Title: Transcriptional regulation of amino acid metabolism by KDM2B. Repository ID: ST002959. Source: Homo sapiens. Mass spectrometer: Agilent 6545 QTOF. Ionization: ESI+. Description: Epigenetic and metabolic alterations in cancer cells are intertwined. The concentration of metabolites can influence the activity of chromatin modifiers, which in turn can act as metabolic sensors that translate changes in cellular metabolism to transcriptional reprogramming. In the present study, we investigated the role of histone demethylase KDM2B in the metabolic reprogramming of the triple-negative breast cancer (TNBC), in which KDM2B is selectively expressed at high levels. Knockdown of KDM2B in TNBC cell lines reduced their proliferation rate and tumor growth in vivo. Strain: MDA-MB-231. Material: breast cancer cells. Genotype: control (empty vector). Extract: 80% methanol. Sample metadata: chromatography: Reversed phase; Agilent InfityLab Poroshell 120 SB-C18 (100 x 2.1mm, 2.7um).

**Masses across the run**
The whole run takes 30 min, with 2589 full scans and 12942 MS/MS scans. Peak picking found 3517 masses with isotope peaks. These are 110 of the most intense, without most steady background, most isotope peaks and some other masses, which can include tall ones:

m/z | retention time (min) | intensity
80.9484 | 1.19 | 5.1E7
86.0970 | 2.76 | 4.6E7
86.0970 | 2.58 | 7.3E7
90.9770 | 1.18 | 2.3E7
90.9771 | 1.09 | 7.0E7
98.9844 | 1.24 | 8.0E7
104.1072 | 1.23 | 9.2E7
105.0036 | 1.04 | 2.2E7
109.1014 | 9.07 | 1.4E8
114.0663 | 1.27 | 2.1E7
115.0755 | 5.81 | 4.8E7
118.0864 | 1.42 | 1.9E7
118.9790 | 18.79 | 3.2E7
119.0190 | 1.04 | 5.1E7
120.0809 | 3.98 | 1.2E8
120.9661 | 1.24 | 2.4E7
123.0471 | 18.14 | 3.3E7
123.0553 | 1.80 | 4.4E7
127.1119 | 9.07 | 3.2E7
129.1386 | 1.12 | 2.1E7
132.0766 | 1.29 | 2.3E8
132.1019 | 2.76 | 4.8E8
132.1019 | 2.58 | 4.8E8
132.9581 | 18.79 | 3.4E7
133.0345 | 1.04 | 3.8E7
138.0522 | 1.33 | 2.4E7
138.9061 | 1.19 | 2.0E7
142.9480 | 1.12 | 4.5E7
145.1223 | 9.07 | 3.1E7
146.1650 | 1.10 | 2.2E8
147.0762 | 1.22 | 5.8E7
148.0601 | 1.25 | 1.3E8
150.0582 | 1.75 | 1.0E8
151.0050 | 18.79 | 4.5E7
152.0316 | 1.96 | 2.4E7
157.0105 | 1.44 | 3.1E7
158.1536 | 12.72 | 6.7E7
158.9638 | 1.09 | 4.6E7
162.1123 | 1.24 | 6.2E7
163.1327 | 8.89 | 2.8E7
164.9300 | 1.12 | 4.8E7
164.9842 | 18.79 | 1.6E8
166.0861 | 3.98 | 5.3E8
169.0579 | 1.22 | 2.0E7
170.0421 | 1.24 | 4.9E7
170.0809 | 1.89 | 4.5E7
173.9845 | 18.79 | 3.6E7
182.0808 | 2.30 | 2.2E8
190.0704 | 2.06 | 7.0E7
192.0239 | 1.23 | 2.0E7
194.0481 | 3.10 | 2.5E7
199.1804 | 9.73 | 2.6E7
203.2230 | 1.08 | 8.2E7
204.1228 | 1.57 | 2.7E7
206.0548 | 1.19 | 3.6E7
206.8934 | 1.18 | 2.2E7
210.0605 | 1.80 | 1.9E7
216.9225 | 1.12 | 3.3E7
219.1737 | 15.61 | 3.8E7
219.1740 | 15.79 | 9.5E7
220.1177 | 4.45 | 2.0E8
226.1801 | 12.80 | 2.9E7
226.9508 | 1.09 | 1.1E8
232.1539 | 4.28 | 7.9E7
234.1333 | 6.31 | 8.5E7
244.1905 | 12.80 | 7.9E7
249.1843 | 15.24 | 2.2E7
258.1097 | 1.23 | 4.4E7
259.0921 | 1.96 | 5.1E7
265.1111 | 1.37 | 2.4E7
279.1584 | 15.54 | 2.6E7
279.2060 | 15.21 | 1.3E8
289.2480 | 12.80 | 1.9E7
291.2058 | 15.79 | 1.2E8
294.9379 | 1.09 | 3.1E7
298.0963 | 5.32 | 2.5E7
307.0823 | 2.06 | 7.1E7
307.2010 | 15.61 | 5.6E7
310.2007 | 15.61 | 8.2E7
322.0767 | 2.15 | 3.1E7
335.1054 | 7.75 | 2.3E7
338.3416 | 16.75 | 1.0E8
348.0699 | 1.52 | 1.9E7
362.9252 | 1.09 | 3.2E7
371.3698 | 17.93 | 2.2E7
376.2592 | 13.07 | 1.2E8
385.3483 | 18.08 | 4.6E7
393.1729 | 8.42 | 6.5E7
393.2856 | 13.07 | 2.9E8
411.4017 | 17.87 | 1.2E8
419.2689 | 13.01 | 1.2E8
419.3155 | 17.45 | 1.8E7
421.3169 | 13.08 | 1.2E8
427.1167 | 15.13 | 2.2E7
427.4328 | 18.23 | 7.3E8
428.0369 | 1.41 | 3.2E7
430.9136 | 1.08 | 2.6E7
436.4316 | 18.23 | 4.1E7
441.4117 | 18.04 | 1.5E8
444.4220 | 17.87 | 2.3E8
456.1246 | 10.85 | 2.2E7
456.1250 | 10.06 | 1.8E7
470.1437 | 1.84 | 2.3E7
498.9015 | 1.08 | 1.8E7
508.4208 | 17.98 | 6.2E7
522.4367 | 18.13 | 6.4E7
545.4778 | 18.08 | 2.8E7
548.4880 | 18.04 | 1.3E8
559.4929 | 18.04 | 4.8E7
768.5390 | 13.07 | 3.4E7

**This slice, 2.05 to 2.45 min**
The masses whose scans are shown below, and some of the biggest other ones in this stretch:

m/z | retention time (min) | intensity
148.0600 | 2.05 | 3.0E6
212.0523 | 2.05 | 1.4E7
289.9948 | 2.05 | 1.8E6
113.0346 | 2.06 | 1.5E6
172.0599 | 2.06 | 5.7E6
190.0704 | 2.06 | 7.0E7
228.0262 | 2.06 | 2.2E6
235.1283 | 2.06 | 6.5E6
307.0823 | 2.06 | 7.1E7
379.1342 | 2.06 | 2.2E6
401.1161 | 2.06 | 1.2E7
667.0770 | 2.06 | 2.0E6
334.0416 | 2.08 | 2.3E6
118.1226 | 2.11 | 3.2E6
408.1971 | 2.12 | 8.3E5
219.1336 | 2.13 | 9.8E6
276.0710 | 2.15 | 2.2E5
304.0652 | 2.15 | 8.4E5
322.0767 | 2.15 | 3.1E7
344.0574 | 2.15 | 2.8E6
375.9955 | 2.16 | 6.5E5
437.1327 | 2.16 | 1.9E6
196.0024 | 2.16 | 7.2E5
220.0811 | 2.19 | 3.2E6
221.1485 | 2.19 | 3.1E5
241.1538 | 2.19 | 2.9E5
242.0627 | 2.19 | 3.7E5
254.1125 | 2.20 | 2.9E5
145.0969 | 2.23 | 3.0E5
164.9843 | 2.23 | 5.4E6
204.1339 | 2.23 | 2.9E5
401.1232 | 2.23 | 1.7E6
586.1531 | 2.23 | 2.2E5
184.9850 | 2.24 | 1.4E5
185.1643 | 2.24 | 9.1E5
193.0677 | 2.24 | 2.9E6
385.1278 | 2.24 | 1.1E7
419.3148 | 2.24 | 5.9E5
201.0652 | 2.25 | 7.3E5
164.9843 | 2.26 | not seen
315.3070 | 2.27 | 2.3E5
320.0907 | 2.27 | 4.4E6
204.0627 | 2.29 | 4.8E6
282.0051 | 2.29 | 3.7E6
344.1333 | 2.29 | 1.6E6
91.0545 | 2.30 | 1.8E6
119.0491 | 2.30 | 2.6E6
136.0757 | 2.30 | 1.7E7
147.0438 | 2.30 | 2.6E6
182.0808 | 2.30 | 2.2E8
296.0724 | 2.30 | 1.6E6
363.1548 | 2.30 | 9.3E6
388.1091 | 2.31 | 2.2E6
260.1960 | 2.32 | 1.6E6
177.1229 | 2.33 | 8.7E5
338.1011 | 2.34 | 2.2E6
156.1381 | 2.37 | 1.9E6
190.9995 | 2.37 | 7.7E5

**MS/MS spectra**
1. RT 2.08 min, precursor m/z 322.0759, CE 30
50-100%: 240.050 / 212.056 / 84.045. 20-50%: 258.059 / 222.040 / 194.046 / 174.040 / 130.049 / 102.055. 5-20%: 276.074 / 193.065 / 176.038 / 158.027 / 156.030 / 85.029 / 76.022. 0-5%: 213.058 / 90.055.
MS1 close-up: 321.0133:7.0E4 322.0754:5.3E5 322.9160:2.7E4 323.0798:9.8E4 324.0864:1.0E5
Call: Ion C11H16NO10+, likely [M+H]+ of C11H15NO10; structure open. Class: Carboxylic acids and derivatives.
Peak assignments: 84.045: C4H6NO+ | 85.029: C4H5O2+ | 90.055: C3H8NO2+ | 102.055: C4H8NO2+ | 130.049: C5H8NO3+ | 156.030: C6H6NO4+ | 174.040: C6H8NO5+ | 194.046: C9H8NO4+ | 212.056: C9H10NO5+ | 222.040: C10H8NO5+

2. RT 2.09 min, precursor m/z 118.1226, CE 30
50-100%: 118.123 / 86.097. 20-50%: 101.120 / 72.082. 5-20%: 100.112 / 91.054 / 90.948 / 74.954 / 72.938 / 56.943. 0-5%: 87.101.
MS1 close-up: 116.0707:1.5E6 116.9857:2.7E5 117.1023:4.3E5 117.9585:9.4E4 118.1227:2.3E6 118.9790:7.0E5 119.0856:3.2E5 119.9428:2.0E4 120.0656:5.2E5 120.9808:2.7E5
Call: The ion is C6H16NO+.
Peak assignments: 72.082: C4H10N+ (loss of C2H6O) | 86.097: C5H12N+ (loss of CH4O) | 100.112: C6H14N+ (loss of H2O) | 118.123: C6H16NO+ (precursor)
Candidates for C6H15NO [M+H]+, with the chance of each: N,N-diethylethanamine oxide, CC[N+]([O-])(CC)CC, p=0.34 | something else, p=0.66

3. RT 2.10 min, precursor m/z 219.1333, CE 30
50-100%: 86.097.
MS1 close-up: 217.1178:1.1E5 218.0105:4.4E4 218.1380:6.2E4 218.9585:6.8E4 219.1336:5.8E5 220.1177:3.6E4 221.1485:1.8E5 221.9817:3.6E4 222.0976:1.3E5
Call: Ion C9H19N2O4+, likely [M+H]+ of C9H18N2O4; structure open. Class: Carboxylic acids and derivatives.
Peak assignments: 86.097: C5H12N+
Candidates for C9H18N2O4 [M+H]+, with the chance of each: isoleucylserine, CCC(C)C(N)C(=O)NC(CO)C(=O)O, p=0.17 | something else, p=0.83

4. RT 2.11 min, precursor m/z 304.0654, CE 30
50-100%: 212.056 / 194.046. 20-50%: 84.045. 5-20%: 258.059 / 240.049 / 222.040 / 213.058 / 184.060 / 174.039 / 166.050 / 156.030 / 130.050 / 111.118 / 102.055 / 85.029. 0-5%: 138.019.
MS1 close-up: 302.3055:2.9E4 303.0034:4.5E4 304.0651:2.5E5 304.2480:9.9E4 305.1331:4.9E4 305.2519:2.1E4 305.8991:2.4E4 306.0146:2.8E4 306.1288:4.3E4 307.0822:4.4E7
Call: Elutes with scan 1, and the two masses fit one molecule, C11H15NO10, as [M+H]+ there and [M+H-H2O]+ here. That would make the ion C11H14NO9+.
Peak assignments: 84.045: C4H6NO+ | 85.029: C4H5O2+ | 102.055: C4H8NO2+ | 130.050: C5H8NO3+ | 138.019: C6H4NO3+ | 156.030: C6H6NO4+ | 166.050: C8H8NO3+ | 174.039: C6H8NO5+ | 194.046: C9H8NO4+ | 212.056: C9H10NO5+ (loss of C2H4O4) | 222.040: C10H8NO5+

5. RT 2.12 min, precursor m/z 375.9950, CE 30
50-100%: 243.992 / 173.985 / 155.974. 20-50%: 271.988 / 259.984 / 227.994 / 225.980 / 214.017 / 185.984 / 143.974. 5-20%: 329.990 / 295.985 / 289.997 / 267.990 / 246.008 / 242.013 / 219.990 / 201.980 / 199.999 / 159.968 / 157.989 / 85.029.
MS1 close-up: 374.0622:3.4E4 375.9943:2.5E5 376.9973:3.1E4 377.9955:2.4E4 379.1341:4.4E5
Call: Probably not a sample metabolite as such: iron adduct ion, FeC8H17N2O9Cl+.

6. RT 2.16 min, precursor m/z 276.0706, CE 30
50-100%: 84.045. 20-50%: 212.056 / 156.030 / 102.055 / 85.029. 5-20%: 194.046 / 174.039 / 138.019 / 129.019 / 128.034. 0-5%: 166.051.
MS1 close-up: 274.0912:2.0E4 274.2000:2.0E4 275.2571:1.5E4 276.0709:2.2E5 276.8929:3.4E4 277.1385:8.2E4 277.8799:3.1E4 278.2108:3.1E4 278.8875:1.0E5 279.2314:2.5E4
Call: The ion is C10H14NO8+. Class: Carboxylic acids and derivatives.
Peak assignments: 84.045: C4H6NO+ | 85.029: C4H5O2+ | 102.055: C4H8NO2+ | 129.019: C5H5O4+ | 138.019: C6H4NO3+ | 156.030: C6H6NO4+ | 166.051: C8H8NO3+ | 174.039: C6H8NO5+ | 194.046: C9H8NO4+ | 212.056: C9H10NO5+ (loss of CH2O2 + H2O)

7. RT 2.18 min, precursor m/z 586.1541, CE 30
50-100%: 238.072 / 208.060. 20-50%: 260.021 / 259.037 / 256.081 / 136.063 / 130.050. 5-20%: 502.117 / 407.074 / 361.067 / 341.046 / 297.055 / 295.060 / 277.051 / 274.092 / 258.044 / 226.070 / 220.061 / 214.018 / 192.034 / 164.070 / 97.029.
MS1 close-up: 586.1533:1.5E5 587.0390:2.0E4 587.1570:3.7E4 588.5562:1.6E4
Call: Small ions: 136.063 C5H6N5+, 97.029 C5H5O2+. Often a marker: 136.063 (protonated adenine); isomers are possible.

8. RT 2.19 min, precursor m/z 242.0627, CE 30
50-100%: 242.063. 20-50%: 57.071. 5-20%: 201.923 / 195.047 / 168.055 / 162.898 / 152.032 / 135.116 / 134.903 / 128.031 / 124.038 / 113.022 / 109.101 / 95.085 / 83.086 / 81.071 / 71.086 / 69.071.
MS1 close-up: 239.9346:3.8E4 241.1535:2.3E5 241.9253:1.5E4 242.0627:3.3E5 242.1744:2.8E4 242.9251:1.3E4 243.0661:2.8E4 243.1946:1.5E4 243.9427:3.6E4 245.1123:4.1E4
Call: Ion C8H13NNaO6+, likely [M+Na]+ of C8H13NO6; structure open. Class: Carboxylic acids and derivatives. This ion alone may not settle the call.
Peak assignments: 57.071: C4H9+ | 69.071: C5H9+ | 71.086: C5H11+ | 81.071: C6H9+ | 83.086: C6H11+ | 95.085: C7H11+ | 113.022: C3H6NaO3+ | 124.038: C4H7NNaO2+ | 152.032: C5H7NNaO3+ (loss of C3H6O3) | 242.063: C8H13NNaO6+ (precursor)

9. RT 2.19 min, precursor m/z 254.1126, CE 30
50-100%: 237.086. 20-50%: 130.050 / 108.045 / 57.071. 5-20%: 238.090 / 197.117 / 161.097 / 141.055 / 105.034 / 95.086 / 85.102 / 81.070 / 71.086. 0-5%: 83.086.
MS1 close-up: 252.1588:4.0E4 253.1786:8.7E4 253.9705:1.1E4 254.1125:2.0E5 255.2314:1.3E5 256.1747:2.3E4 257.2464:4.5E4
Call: Small ions: 141.055 C7H9O3+, 108.045 C6H6NO+, 95.086 C7H11+, 85.102 C6H13+, 81.070 C6H9+.

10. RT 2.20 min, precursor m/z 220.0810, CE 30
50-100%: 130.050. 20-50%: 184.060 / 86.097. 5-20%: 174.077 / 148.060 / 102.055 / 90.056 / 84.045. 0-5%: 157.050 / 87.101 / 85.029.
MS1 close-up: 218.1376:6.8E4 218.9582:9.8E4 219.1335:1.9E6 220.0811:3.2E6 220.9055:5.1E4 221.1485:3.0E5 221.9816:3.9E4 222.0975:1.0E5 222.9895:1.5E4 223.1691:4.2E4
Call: Appears at about the same time as scan 8, and together they fit one molecule, C8H13NO6, as [M+Na]+ there and [M+H]+ here. That would make the ion C8H14NO6+.
Peak assignments: 84.045: C4H6NO+ | 85.029: C4H5O2+ | 86.097: C5H12N+ | 90.056: C3H8NO2+ | 102.055: C4H8NO2+ | 130.050: C5H8NO3+ (loss of C3H6O3) | 157.050: C7H9O4+ (loss of CH5NO2) | 174.077: C7H12NO4+ (loss of CH2O2) | 184.060: C8H10NO4+ (loss of 2 H2O)
Candidates for C8H13NO6 [M+H]+, with the chance of each: N-lactoylglutamic acid, CC(O)C(=O)NC(CCC(=O)O)C(=O)O, p=0.49 | something else, p=0.51

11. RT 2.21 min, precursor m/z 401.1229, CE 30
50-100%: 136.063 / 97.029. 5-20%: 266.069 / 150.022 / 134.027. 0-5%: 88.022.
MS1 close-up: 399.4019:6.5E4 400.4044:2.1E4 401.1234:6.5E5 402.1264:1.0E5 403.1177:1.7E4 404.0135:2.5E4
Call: [M+H]+ of C14H20N6O6S; best candidate, uncertain: Nc1ncnc2c1ncn2C1OC(CS(=O)CCC(N)C(=O)O)C(O)C1O. Class: 5'-deoxyribonucleosides.
Peak assignments: 88.022: C3H6NS+ | 97.029: C5H5O2+ | 136.063: C5H6N5+ | 150.022: C4H8NO3S+ | 266.069: C9H16NO6S+
Candidates for C14H20N6O6S [M+H]+, with the chance of each: Nc1ncnc2c1ncn2C1OC(CS(=O)CCC(N)C(=O)O)C(O)C1O, p=0.64 | something else, p=0.36

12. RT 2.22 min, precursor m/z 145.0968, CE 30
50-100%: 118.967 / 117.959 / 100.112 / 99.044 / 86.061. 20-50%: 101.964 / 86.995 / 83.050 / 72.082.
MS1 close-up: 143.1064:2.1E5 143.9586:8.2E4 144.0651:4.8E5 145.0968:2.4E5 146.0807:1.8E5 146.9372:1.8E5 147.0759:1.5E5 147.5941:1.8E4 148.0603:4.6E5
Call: The ion is C6H13N2O2+.
Peak assignments: 72.082: C4H10N+ (loss of C2H3NO2) | 83.050: C5H7O+ (loss of CH6N2O) | 86.061: C4H8NO+ (loss of C2H5NO) | 99.044: C5H7O2+ (loss of CH6N2)

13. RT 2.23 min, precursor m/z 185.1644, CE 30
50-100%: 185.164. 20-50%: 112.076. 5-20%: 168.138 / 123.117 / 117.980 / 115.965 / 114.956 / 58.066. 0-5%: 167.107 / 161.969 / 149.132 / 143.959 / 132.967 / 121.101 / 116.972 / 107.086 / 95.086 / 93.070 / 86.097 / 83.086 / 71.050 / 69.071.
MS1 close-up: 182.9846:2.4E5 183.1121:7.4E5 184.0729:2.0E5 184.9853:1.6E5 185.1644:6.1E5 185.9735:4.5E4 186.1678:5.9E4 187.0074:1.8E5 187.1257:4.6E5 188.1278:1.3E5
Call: Tentative composition C10H21N2O+.
Peak assignments: 58.066: C3H8N+ | 69.071: C5H9+ | 71.050: C4H7O+ | 83.086: C6H11+ | 86.097: C5H12N+ (loss of C5H9NO) | 93.070: C7H9+ | 95.086: C7H11+ (loss of C3H10N2O) | 107.086: C8H11+ | 112.076: C6H10NO+ (loss of C4H11N) | 121.101: C9H13+ | 123.117: C9H15+ (loss of CH6N2O) | 185.164: C10H21N2O+ (precursor)

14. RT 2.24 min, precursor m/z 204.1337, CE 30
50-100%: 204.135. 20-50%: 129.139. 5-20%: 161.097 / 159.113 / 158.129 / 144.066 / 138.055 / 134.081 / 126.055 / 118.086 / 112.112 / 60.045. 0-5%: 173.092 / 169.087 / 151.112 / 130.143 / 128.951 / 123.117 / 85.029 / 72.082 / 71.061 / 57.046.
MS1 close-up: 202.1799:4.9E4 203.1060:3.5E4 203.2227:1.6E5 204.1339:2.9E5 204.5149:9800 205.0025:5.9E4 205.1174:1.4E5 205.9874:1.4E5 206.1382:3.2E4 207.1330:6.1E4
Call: Tentative composition C8H18N3O3+.
Peak assignments: 57.046: C2H5N2+ | 60.045: C2H6NO+ | 71.061: C3H7N2+ | 72.082: C4H10N+ | 85.029: C4H5O2+ | 112.112: C7H14N+ (loss of CH4N2O3) | 118.086: C5H12NO2+ (loss of C3H6N2O) | 126.055: C6H8NO2+ | 129.139: C7H17N2+ (loss of CHNO3) | 134.081: C5H12NO3+ (loss of C3H6N2) | 144.066: C6H10NO3+ (loss of C2H8N2) | 158.129: C7H16N3O+ (loss of CH2O2) | 159.113: C7H15N2O2+ (loss of CH3NO) | 173.092: C7H13N2O3+ (loss of CH5N) | 204.135: C8H18N3O3+ (precursor)

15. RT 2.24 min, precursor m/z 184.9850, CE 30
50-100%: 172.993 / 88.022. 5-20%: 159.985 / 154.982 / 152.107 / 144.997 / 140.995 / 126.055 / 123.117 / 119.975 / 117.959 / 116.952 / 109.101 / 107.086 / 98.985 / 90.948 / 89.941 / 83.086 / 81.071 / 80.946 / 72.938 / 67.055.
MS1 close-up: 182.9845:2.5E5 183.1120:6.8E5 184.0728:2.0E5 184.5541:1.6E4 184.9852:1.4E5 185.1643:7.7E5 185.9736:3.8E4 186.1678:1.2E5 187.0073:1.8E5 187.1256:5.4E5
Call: Unassigned. The spectrum may be mixed.

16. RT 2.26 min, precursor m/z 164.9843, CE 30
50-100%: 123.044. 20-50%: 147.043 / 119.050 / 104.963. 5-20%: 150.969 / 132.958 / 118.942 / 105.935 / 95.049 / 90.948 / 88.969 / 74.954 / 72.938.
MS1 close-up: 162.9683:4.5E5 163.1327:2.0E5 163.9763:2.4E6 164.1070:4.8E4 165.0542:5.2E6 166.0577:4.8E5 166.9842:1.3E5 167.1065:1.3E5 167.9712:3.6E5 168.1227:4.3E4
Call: Reads as inorganic or metal-containing ion. This scan alone may not settle the call.

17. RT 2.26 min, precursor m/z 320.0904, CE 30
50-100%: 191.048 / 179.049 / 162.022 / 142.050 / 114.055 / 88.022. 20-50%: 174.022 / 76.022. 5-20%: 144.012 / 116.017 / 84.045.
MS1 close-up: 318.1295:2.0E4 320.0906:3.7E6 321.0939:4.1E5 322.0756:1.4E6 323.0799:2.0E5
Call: Ion C11H18N3O6S+, likely [M+H]+ of C11H17N3O6S; structure open. Class: Carboxylic acids and derivatives.
Peak assignments: 76.022: C2H6NS+ | 84.045: C4H6NO+ | 88.022: C3H6NS+ | 114.055: C5H8NO2+ | 116.017: C4H6NOS+ | 142.050: C6H8NO3+ | 144.012: C5H6NO2S+ | 174.022: C6H8NO3S+ | 179.049: C5H11N2O3S+ | 191.048: C6H11N2O3S+
Candidates for C11H17N3O6S [M+H]+, with the chance of each: NC(CSCN1C(=O)CCC1C(=O)O)C(=O)NCC(=O)O, p=0.19 | something else, p=0.81

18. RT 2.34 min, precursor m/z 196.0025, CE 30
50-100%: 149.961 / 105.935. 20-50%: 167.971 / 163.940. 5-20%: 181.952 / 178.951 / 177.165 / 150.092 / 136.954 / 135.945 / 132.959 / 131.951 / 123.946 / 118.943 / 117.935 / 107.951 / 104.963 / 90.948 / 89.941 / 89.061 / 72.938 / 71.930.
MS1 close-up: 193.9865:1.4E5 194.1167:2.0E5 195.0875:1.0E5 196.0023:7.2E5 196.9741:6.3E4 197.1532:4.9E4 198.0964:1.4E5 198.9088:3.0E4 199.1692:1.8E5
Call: Reads as inorganic or metal-containing ion.

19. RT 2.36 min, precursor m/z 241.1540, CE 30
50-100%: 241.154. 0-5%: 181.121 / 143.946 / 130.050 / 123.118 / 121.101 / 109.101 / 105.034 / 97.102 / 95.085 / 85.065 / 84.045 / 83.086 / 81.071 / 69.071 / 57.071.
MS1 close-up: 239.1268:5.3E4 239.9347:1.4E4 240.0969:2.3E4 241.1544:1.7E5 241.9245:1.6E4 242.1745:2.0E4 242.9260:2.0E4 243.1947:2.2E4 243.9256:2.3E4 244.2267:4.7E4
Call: Tentative composition C12H21N2O3+.
Peak assignments: 57.071: C4H9+ | 69.071: C5H9+ | 81.071: C6H9+ | 83.086: C6H11+ | 84.045: C4H6NO+ | 85.065: C5H9O+ | 95.085: C7H11+ | 97.102: C7H13+ | 105.034: C7H5O+ | 109.101: C8H13+ | 121.101: C9H13+ | 123.118: C9H15+ | 130.050: C5H8NO3+ | 241.154: C12H21N2O3+ (precursor)

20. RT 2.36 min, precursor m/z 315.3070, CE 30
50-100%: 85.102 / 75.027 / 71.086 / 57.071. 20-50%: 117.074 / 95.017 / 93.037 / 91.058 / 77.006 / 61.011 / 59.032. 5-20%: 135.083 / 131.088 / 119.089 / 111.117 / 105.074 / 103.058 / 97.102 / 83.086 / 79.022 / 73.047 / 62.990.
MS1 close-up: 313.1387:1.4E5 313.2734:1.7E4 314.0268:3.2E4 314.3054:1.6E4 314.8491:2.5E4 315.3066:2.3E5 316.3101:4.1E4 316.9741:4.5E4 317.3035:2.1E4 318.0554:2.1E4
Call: Small ions: 97.102 C7H13+, 85.102 C6H13+, 83.086 C6H11+.

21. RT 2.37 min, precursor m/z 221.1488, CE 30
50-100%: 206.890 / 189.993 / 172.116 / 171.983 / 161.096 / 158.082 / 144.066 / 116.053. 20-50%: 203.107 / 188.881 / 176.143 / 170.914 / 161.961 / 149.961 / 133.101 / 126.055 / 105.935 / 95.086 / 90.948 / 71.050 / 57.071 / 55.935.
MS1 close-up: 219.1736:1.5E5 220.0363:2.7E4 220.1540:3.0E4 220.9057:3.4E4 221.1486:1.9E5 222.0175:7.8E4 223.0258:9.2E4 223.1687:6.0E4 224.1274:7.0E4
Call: Small ions: 71.050 C4H7O+.

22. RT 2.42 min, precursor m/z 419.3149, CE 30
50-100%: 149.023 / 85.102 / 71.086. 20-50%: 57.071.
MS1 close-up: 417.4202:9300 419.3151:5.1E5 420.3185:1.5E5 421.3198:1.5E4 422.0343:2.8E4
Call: Small ions: 85.102 C6H13+, 71.086 C5H11+.

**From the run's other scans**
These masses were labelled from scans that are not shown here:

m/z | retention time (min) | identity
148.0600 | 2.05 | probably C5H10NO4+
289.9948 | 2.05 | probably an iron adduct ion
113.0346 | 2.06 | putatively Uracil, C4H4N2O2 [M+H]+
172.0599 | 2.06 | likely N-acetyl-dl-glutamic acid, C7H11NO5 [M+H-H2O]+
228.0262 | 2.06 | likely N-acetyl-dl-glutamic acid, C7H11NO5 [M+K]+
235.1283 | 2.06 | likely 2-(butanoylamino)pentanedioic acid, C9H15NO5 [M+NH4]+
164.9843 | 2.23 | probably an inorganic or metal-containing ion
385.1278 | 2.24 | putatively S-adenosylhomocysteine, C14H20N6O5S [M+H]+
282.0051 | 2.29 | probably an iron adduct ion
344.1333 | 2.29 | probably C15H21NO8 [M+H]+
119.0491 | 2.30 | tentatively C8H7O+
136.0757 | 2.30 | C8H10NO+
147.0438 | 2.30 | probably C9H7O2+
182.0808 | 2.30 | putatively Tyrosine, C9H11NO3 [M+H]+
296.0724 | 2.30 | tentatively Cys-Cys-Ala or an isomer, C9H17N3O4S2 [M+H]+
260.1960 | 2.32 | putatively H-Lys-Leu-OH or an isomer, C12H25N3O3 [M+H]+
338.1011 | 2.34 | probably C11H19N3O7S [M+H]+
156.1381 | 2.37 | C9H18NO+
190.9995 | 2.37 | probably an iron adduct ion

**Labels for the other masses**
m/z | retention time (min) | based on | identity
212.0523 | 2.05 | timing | probably [M+Na]+ of the molecule that gives 228.0262 (likely N-acetyl-dl-glutamic acid)
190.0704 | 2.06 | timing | probably [M+H]+ of the molecule that gives 228.0262 (likely N-acetyl-dl-glutamic acid)
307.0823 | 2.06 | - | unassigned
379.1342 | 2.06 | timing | probably [2M+H]+ of the molecule that gives 228.0262 (likely N-acetyl-dl-glutamic acid)
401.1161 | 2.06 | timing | probably [2M+Na]+ of the molecule that gives 228.0262 (likely N-acetyl-dl-glutamic acid)
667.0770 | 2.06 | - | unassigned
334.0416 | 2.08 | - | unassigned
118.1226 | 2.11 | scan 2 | C6H16NO+
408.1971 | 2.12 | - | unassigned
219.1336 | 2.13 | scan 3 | probably C9H18N2O4 [M+H]+
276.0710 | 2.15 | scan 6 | C10H14NO8+
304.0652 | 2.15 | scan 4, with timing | probably [M+H-H2O]+ of the molecule that gives 322.0767 (C11H15NO10)
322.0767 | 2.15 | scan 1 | probably C11H15NO10 [M+H]+
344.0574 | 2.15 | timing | probably [M+Na]+ of the molecule that gives 322.0767 (C11H15NO10)
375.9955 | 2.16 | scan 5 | probably an iron adduct ion
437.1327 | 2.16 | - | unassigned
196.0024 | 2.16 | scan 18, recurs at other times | probably an inorganic or metal-containing ion (perhaps background, or a peak's tail)
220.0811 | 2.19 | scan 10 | probably C8H13NO6 [M+H]+
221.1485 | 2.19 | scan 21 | unassigned
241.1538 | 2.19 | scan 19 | tentatively C12H21N2O3+
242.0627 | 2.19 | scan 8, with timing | probably [M+Na]+ of the molecule that gives 220.0811 (C8H13NO6)
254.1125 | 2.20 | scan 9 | unassigned
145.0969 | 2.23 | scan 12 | C6H13N2O2+
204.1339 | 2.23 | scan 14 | tentatively C8H18N3O3+
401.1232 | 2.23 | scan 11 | tentatively Nc1ncnc2c1ncn2C1OC(CS(=O)CCC(N)C(=O)O)C(O)C1O, C14H20N6O6S [M+H]+
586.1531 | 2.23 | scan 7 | unassigned
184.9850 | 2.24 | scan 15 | unassigned
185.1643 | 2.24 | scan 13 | tentatively C10H21N2O+
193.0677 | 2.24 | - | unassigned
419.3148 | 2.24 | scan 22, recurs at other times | unassigned (perhaps background, or a peak's tail)
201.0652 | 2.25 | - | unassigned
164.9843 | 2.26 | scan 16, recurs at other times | probably an inorganic or metal-containing ion (not in the survey scan, so doubtful) (perhaps background, or a peak's tail)
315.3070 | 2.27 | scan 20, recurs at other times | unassigned (perhaps background, or a peak's tail)
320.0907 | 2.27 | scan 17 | probably C11H17N3O6S [M+H]+
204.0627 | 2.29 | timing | probably [M+Na]+ of the molecule that gives 182.0808 (putatively Tyrosine)
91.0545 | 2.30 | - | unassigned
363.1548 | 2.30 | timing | probably [2M+H]+ of the molecule that gives 182.0808 (putatively Tyrosine)
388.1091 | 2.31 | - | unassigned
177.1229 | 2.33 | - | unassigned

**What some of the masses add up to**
- At 2.06 min, 5 masses probably come from one molecule, likely N-acetyl-dl-glutamic acid (C7H11NO5): 228.0262 [M+K]+, 190.0704 [M+H]+, 212.0523 [M+Na]+, 379.1342 [2M+H]+ and 401.1161 [2M+Na]+.
- At 2.15 min, 3 masses probably come from one molecule, C11H15NO10: 322.0767 [M+H]+, 344.0574 [M+Na]+ and 304.0652 [M+H-H2O]+.
- At 2.19 min, 2 masses probably come from one molecule, C8H13NO6: 220.0811 [M+H]+ and 242.0627 [M+Na]+.
- At 2.30 min, 3 masses probably come from one molecule, putatively Tyrosine (C9H11NO3): 182.0808 [M+H]+, 204.0627 [M+Na]+ and 363.1548 [2M+H]+.